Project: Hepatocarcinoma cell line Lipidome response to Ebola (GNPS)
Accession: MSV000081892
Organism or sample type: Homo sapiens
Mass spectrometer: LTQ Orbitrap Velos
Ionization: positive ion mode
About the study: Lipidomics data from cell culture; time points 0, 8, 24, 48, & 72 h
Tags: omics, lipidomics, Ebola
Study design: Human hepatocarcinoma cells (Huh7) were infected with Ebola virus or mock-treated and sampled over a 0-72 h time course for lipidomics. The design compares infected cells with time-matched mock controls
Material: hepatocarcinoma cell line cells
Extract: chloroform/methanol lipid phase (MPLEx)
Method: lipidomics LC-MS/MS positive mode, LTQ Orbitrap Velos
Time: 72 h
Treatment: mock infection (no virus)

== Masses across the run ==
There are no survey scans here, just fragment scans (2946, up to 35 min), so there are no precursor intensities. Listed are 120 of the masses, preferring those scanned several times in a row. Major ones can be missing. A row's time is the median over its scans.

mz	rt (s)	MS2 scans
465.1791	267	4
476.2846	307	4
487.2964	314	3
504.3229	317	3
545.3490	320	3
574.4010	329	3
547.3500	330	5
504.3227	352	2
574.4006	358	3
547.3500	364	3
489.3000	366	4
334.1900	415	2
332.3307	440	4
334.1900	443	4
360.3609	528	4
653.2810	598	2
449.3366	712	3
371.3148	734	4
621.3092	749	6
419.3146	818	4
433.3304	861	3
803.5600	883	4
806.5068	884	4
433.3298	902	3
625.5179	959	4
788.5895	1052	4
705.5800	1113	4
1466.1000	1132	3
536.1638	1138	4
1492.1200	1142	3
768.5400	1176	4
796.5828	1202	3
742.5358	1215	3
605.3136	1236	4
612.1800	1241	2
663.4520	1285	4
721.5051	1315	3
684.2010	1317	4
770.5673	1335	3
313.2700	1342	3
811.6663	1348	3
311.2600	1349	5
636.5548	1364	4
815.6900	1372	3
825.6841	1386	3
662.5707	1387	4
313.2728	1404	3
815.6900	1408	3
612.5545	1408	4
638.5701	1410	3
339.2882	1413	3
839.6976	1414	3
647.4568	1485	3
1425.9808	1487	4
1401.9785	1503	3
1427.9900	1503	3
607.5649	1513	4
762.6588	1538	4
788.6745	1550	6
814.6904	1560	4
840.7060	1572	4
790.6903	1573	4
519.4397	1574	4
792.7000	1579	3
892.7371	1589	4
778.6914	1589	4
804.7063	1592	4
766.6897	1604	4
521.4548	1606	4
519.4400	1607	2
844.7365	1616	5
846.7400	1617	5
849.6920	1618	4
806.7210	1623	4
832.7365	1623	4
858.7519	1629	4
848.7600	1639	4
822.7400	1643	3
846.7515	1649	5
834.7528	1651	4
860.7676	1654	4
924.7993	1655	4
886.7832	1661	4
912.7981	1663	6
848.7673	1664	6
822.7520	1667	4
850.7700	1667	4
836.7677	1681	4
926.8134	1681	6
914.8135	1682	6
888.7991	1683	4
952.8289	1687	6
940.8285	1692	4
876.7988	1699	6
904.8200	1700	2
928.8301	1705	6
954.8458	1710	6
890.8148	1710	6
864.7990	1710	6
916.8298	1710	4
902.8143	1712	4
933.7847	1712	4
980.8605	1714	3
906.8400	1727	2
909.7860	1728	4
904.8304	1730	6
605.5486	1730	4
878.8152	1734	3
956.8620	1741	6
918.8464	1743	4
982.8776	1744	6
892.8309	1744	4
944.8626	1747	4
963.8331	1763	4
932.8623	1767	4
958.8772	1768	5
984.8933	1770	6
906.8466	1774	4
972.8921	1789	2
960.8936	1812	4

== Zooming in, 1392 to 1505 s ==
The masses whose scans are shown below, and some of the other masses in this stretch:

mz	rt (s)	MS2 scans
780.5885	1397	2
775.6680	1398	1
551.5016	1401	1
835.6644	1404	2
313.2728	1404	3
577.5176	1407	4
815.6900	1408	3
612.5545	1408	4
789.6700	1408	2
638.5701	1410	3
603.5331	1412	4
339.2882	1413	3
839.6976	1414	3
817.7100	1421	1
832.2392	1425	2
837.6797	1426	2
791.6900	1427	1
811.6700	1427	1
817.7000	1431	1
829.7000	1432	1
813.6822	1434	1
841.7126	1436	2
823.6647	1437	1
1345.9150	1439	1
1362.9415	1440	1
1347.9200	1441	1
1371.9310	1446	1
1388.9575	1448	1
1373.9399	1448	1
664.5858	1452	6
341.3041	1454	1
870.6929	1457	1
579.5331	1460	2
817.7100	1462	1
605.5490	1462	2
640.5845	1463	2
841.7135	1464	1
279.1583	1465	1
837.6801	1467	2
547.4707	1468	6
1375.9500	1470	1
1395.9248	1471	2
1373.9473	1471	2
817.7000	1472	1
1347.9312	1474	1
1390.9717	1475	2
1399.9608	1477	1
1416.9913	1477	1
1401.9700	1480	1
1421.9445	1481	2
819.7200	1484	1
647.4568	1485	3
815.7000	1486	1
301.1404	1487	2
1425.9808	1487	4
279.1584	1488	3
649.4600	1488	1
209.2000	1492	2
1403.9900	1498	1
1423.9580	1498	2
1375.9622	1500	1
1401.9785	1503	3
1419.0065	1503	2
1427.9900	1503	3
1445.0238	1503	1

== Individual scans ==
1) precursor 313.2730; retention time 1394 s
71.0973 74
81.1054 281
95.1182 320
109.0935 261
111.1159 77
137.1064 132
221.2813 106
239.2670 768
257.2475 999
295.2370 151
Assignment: Best ion formula, uncertain: C19H37O3+. Much of the strong signal is not assigned to this ion.

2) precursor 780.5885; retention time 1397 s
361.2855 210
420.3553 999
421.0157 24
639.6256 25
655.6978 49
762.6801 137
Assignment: Ion formula C45H83NO7P+; adduct and structure open. A better scan would help confirm this.

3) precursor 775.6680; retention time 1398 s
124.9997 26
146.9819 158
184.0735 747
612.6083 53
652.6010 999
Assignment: Best ion formula, uncertain: C44H92N2O6P+.

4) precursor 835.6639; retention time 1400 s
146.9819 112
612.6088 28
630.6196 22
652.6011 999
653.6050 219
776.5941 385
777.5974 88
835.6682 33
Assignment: [M+Na]+ of SM 42:2;O2, C47H93N2O6P.
Assigned peaks:
- 146.9819 C2H5NaO4P+
- 776.5941 C44H84NNaO6P+ (C3H9N lost)
- 835.6682 C47H93N2NaO6P+ (precursor)

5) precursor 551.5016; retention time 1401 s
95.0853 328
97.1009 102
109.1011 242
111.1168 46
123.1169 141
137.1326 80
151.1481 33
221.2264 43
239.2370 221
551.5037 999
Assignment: Ion formula C35H67O4+; adduct and structure open.
Assigned peaks:
- 95.0853 C7H11+
- 97.1009 C7H13+
- 109.1011 C8H13+
- 111.1168 C8H15+
- 123.1169 C9H15+
- 137.1326 C10H17+
- 151.1481 C11H19+
- 221.2264 C16H29+
- 239.2370 C16H31O+
- 551.5037 C35H67O4+ (precursor)

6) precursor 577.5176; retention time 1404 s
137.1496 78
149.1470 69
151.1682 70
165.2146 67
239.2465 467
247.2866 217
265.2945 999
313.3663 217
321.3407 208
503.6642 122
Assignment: Ion formula C37H69O4+; adduct and structure open. A better scan would help confirm this. Much of the strong signal is not assigned to this ion.

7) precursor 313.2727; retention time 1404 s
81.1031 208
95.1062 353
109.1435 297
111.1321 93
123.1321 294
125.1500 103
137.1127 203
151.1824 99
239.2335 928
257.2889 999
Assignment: Best ion formula, uncertain: C19H37O3+. A better scan would help confirm this. Much of the strong signal is not assigned to this ion.

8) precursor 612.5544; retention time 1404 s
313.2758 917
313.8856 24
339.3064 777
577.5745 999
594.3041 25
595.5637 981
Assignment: Ion formula C37H74NO5+; adduct and structure open. Much of the strong signal is not assigned to this ion.

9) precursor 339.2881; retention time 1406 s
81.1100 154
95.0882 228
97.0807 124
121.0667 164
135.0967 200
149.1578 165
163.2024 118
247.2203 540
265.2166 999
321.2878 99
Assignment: Best ion formula, uncertain: C21H39O3+. Much of the strong signal is not assigned to this ion.

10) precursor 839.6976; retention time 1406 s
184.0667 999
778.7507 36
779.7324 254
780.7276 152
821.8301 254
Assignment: Ion formula C49H96N2O6P+; adduct and structure open. A better scan would help confirm this. Much of the strong signal is not assigned to this ion.

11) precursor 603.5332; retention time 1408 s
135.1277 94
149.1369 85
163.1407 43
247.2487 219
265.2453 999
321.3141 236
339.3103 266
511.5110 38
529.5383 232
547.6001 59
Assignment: Best ion formula, uncertain: C39H71O4+. Much of the strong signal is not assigned to this ion.

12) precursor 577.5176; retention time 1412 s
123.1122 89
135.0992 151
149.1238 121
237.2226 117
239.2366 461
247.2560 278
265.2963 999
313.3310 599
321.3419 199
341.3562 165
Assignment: Best ion formula, uncertain: C37H69O4+.

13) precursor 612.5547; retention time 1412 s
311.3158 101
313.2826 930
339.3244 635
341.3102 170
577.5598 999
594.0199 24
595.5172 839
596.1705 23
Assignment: Best ion formula, uncertain: C37H74NO5+.

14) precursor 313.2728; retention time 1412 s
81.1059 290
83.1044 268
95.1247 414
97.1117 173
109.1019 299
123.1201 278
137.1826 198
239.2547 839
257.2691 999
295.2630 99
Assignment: Best ion formula, uncertain: C19H37O3+. May be an in-source fragment. Much of the strong signal is not assigned to this ion.

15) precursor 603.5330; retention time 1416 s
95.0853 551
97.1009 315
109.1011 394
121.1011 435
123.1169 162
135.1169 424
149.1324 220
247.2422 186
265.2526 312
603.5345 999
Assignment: C39H71O4+; most likely C39H72O5 as [M+H-H2O]+. No structure assigned.
Assigned peaks:
- 95.0853 C7H11+
- 97.1009 C7H13+
- 109.1011 C8H13+
- 121.1011 C9H13+
- 123.1169 C9H15+
- 135.1169 C10H15+
- 149.1324 C11H17+
- 247.2422 C18H31+
- 265.2526 C18H33O+
- 603.5345 C39H71O4+ (precursor)

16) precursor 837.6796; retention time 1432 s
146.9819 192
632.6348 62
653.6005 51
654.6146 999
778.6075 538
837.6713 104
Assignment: Likely the lipid SM 42:1;O2 (C47H95N2O6P, [M+Na]+).
Assigned peaks:
- 146.9819 C2H5NaO4P+
- 632.6348 C42H82NO2+
- 654.6146 C42H81NNaO2+
- 778.6075 C44H86NNaO6P+ (C3H9N lost)

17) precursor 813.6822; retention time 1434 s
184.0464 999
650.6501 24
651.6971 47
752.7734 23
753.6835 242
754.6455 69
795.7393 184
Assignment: Best ion formula, uncertain: C47H94N2O6P+. A better scan would help confirm this.

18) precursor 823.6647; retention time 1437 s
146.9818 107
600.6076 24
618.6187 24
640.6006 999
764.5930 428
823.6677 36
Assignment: C46H93N2NaO6P+; most likely C46H93N2O6P as [M+Na]+. No structure assigned.
Assigned peaks:
- 146.9818 C2H5NaO4P+
- 764.5930 C43H84NNaO6P+ (C3H9N lost)
- 823.6677 C46H93N2NaO6P+ (precursor)

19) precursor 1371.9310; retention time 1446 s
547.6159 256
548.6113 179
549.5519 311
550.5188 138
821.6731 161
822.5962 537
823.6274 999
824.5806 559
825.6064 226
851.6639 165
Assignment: Best ion formula, uncertain: C75H137O17P2+. Another ion of the same compound would help confirm this. Much of the strong signal is not assigned to this ion.

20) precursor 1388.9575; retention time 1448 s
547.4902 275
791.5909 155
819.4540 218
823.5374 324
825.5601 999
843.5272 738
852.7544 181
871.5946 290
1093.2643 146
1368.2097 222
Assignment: Best ion formula, uncertain: C75H140NO17P2+. Another ion of the same compound would help confirm this. Much of the strong signal is not assigned to this ion.

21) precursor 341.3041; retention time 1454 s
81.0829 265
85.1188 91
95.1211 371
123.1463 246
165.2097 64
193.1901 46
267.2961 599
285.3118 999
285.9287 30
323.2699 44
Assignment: Ion formula C21H41O3+; adduct and structure open. A better scan would help confirm this. Much of the strong signal is not assigned to this ion.

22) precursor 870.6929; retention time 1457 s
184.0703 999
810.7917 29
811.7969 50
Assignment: Best ion formula, uncertain: C50H97NO8P+. A better scan would help confirm this.

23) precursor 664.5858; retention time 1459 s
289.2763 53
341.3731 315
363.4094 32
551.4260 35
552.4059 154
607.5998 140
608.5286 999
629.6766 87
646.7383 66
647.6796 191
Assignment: Reads as inorganic or metal-containing ion.

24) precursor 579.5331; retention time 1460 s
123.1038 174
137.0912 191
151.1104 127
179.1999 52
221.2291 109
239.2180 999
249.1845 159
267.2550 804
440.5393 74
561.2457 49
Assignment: Ion formula C37H71O4+; adduct and structure open. A better scan would help confirm this.

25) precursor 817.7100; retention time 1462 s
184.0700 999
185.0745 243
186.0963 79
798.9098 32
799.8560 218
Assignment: Best ion formula, uncertain: C47H98N2O6P+. A better scan would help confirm this.

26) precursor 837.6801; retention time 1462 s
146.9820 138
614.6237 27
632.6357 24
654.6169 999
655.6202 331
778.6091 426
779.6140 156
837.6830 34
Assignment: C47H95N2NaO6P+; most likely C47H95N2O6P as [M+Na]+. No structure assigned.
Assigned peaks:
- 146.9820 C2H5NaO4P+
- 778.6091 C44H86NNaO6P+ (C3H9N lost)
- 837.6830 C47H95N2NaO6P+ (precursor)

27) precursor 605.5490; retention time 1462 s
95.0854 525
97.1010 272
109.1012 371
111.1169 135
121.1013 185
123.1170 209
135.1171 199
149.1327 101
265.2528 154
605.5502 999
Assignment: C39H73O4+; most likely C39H74O5 as [M+H-H2O]+. No structure assigned. Likely class: Glycerolipids.
Assigned peaks:
- 95.0854 C7H11+
- 97.1010 C7H13+
- 109.1012 C8H13+
- 111.1169 C8H15+
- 121.1013 C9H13+
- 123.1170 C9H15+
- 135.1171 C10H15+
- 149.1327 C11H17+
- 265.2528 C18H33O+
- 605.5502 C39H73O4+ (precursor)

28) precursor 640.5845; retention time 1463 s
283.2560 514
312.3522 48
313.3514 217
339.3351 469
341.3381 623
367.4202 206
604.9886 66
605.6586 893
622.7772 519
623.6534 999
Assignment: Best ion formula, uncertain: C39H78NO5+. Much of the strong signal is not assigned to this ion.

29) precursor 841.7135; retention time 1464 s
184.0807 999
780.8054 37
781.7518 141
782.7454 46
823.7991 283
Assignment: Best ion formula, uncertain: C49H98N2O6P+.

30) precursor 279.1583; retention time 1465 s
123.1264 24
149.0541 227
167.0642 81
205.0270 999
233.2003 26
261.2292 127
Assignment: Ion formula C16H23O4+; adduct and structure open. A better scan would help confirm this. Much of the strong signal is not assigned to this ion.

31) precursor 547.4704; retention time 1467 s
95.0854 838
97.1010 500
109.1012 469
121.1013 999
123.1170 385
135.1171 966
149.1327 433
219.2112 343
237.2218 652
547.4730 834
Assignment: Ion formula C35H63O4+; adduct and structure open.
Assigned peaks:
- 95.0854 C7H11+
- 97.1010 C7H13+
- 109.1012 C8H13+
- 121.1013 C9H13+
- 123.1170 C9H15+
- 135.1171 C10H15+
- 149.1327 C11H17+
- 219.2112 C16H27+
- 237.2218 C16H29O+
- 547.4730 C35H63O4+ (precursor)

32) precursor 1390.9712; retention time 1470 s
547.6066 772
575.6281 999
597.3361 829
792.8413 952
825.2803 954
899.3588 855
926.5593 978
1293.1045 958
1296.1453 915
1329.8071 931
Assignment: Best ion formula, uncertain: C75H142NO17P2+. Another ion of the same compound would help confirm this. Much of the strong signal is not assigned to this ion.

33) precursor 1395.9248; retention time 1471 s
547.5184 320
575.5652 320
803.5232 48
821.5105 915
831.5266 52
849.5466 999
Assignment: Best ion formula, uncertain: C75H138NaO17P2+. A better scan would help confirm this. Much of the strong signal is not assigned to this ion.

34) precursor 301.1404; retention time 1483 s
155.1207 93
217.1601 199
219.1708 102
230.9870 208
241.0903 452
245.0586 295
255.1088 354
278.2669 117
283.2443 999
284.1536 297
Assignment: Best ion formula, uncertain: C16H22NaO4+. A better scan would help confirm this. Much of the strong signal is not assigned to this ion.

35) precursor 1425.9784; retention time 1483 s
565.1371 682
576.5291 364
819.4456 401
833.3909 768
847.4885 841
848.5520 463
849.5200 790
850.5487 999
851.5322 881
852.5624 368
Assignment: Best ion formula, uncertain: C77H144NaO17P2+. A better scan would help confirm this. Much of the strong signal is not assigned to this ion.

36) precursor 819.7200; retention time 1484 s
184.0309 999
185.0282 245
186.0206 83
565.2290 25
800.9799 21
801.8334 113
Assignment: Best ion formula, uncertain: C47H98N2O6P+. What was isolated is the M+2 isotope of that ion.

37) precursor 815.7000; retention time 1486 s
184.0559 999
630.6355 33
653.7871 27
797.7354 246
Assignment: Ion formula C47H96N2O6P+; adduct and structure open. A better scan would help confirm this. Much of the strong signal is not assigned to this ion.

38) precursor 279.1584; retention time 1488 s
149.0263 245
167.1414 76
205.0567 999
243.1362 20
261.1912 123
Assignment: Best ion formula, uncertain: C16H23O4+. Much of the strong signal is not assigned to this ion.

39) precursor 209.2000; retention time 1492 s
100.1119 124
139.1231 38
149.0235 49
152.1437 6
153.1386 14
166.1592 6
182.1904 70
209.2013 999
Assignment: C13H25N2+; most likely C13H24N2 as [M+H]+. No structure assigned.
Assigned peaks:
- 100.1119 C6H14N+
- 139.1231 C8H15N2+ (C5H10 lost)
- 152.1437 C10H18N+ (C3H7N lost)
- 153.1386 C9H17N2+ (C4H8 lost)
- 166.1592 C11H20N+ (C2H5N lost)
- 182.1904 C12H24N+ (HCN lost)
- 209.2013 C13H25N2+ (precursor)

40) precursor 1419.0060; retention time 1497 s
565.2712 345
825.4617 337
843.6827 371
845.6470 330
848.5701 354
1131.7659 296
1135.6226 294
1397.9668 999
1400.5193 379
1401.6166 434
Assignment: Best ion formula, uncertain: C77H146NO17P2+. Another ion of the same compound would help confirm this. Much of the strong signal is not assigned to this ion.

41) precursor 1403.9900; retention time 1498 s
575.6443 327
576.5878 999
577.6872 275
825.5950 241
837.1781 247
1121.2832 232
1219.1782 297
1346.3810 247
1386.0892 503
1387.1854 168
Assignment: Best ion formula, uncertain: C75H146NaO17P2+. Much of the strong signal is not assigned to this ion.

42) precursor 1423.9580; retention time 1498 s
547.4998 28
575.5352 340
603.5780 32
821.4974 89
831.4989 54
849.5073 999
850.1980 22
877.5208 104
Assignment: Best ion formula, uncertain: C77H142NaO17P2+. A better scan would help confirm this. Much of the strong signal is not assigned to this ion.

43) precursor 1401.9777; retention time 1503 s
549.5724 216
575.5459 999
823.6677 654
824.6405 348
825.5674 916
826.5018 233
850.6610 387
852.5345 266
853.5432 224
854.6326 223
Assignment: Best ion formula, uncertain: C77H143O17P2+. Another ion of the same compound would help confirm this. Much of the strong signal is not assigned to this ion.

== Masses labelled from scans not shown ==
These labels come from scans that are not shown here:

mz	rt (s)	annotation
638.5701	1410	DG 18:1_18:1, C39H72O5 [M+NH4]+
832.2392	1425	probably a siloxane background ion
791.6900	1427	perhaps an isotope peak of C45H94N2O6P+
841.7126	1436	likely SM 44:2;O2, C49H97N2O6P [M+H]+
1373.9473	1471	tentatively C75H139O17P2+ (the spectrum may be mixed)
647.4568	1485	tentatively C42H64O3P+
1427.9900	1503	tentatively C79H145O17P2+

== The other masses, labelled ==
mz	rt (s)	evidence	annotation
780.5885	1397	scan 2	probably C45H83NO7P+
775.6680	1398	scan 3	tentatively C44H92N2O6P+
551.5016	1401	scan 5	C35H67O4+
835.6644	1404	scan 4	SM 42:2;O2, C47H93N2O6P [M+Na]+
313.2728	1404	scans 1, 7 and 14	tentatively C19H37O3+ (the spectrum may be mixed)
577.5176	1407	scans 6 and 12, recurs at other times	probably C37H69O4+ (the spectrum may be mixed) (perhaps background, or a peak's tail)
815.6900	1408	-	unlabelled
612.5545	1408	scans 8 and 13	probably C37H74NO5+ (the spectrum may be mixed)
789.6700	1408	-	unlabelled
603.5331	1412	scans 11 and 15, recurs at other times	probably C39H72O5 [M+H-H2O]+ (perhaps background, or a peak's tail)
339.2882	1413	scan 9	tentatively C21H39O3+ (the spectrum may be mixed)
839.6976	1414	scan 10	probably C49H96N2O6P+ (the spectrum may be mixed)
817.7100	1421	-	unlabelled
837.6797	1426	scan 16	likely SM 42:1;O2, C47H95N2O6P [M+Na]+
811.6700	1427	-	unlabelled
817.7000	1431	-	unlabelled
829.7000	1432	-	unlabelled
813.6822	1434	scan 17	tentatively C47H94N2O6P+
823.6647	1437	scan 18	probably C46H93N2O6P [M+Na]+
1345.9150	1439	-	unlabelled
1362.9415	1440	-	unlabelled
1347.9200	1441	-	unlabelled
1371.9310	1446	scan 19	tentatively C75H137O17P2+ (the spectrum may be mixed)
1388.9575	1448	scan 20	tentatively C75H140NO17P2+ (the spectrum may be mixed)
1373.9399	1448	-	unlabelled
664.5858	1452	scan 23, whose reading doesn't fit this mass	unlabelled
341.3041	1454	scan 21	probably C21H41O3+ (the spectrum may be mixed)
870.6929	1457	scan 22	tentatively C50H97NO8P+
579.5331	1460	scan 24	probably C37H71O4+
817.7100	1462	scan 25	tentatively C47H98N2O6P+
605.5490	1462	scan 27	probably C39H74O5 [M+H-H2O]+
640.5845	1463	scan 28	tentatively C39H78NO5+ (the spectrum may be mixed)
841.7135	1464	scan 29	tentatively C49H98N2O6P+
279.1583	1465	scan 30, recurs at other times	probably C16H23O4+ (the spectrum may be mixed) (perhaps background, or a peak's tail)
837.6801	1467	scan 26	probably C47H95N2O6P [M+Na]+
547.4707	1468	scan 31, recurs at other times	C35H63O4+ (perhaps background, or a peak's tail)
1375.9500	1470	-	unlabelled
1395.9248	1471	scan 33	tentatively C75H138NaO17P2+ (the spectrum may be mixed)
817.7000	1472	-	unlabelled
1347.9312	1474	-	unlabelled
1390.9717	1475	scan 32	tentatively C75H142NO17P2+ (the spectrum may be mixed)
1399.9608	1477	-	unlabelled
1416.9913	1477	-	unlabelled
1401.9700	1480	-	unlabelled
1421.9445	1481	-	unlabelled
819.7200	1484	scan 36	perhaps an isotope peak of C47H98N2O6P+
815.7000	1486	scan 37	probably C47H96N2O6P+ (the spectrum may be mixed)
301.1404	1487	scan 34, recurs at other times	tentatively C16H22NaO4+ (the spectrum may be mixed) (perhaps background, or a peak's tail)
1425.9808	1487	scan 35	tentatively C77H144NaO17P2+ (the spectrum may be mixed)
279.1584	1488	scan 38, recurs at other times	tentatively C16H23O4+ (the spectrum may be mixed) (perhaps background, or a peak's tail)
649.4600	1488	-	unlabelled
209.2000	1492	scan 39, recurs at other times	probably C13H24N2 [M+H]+ (perhaps background, or a peak's tail)
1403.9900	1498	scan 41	tentatively C75H146NaO17P2+ (the spectrum may be mixed)
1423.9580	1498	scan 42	tentatively C77H142NaO17P2+ (the spectrum may be mixed)
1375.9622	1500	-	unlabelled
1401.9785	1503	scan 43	tentatively C77H143O17P2+ (the spectrum may be mixed)
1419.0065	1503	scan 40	tentatively C77H146NO17P2+ (the spectrum may be mixed)
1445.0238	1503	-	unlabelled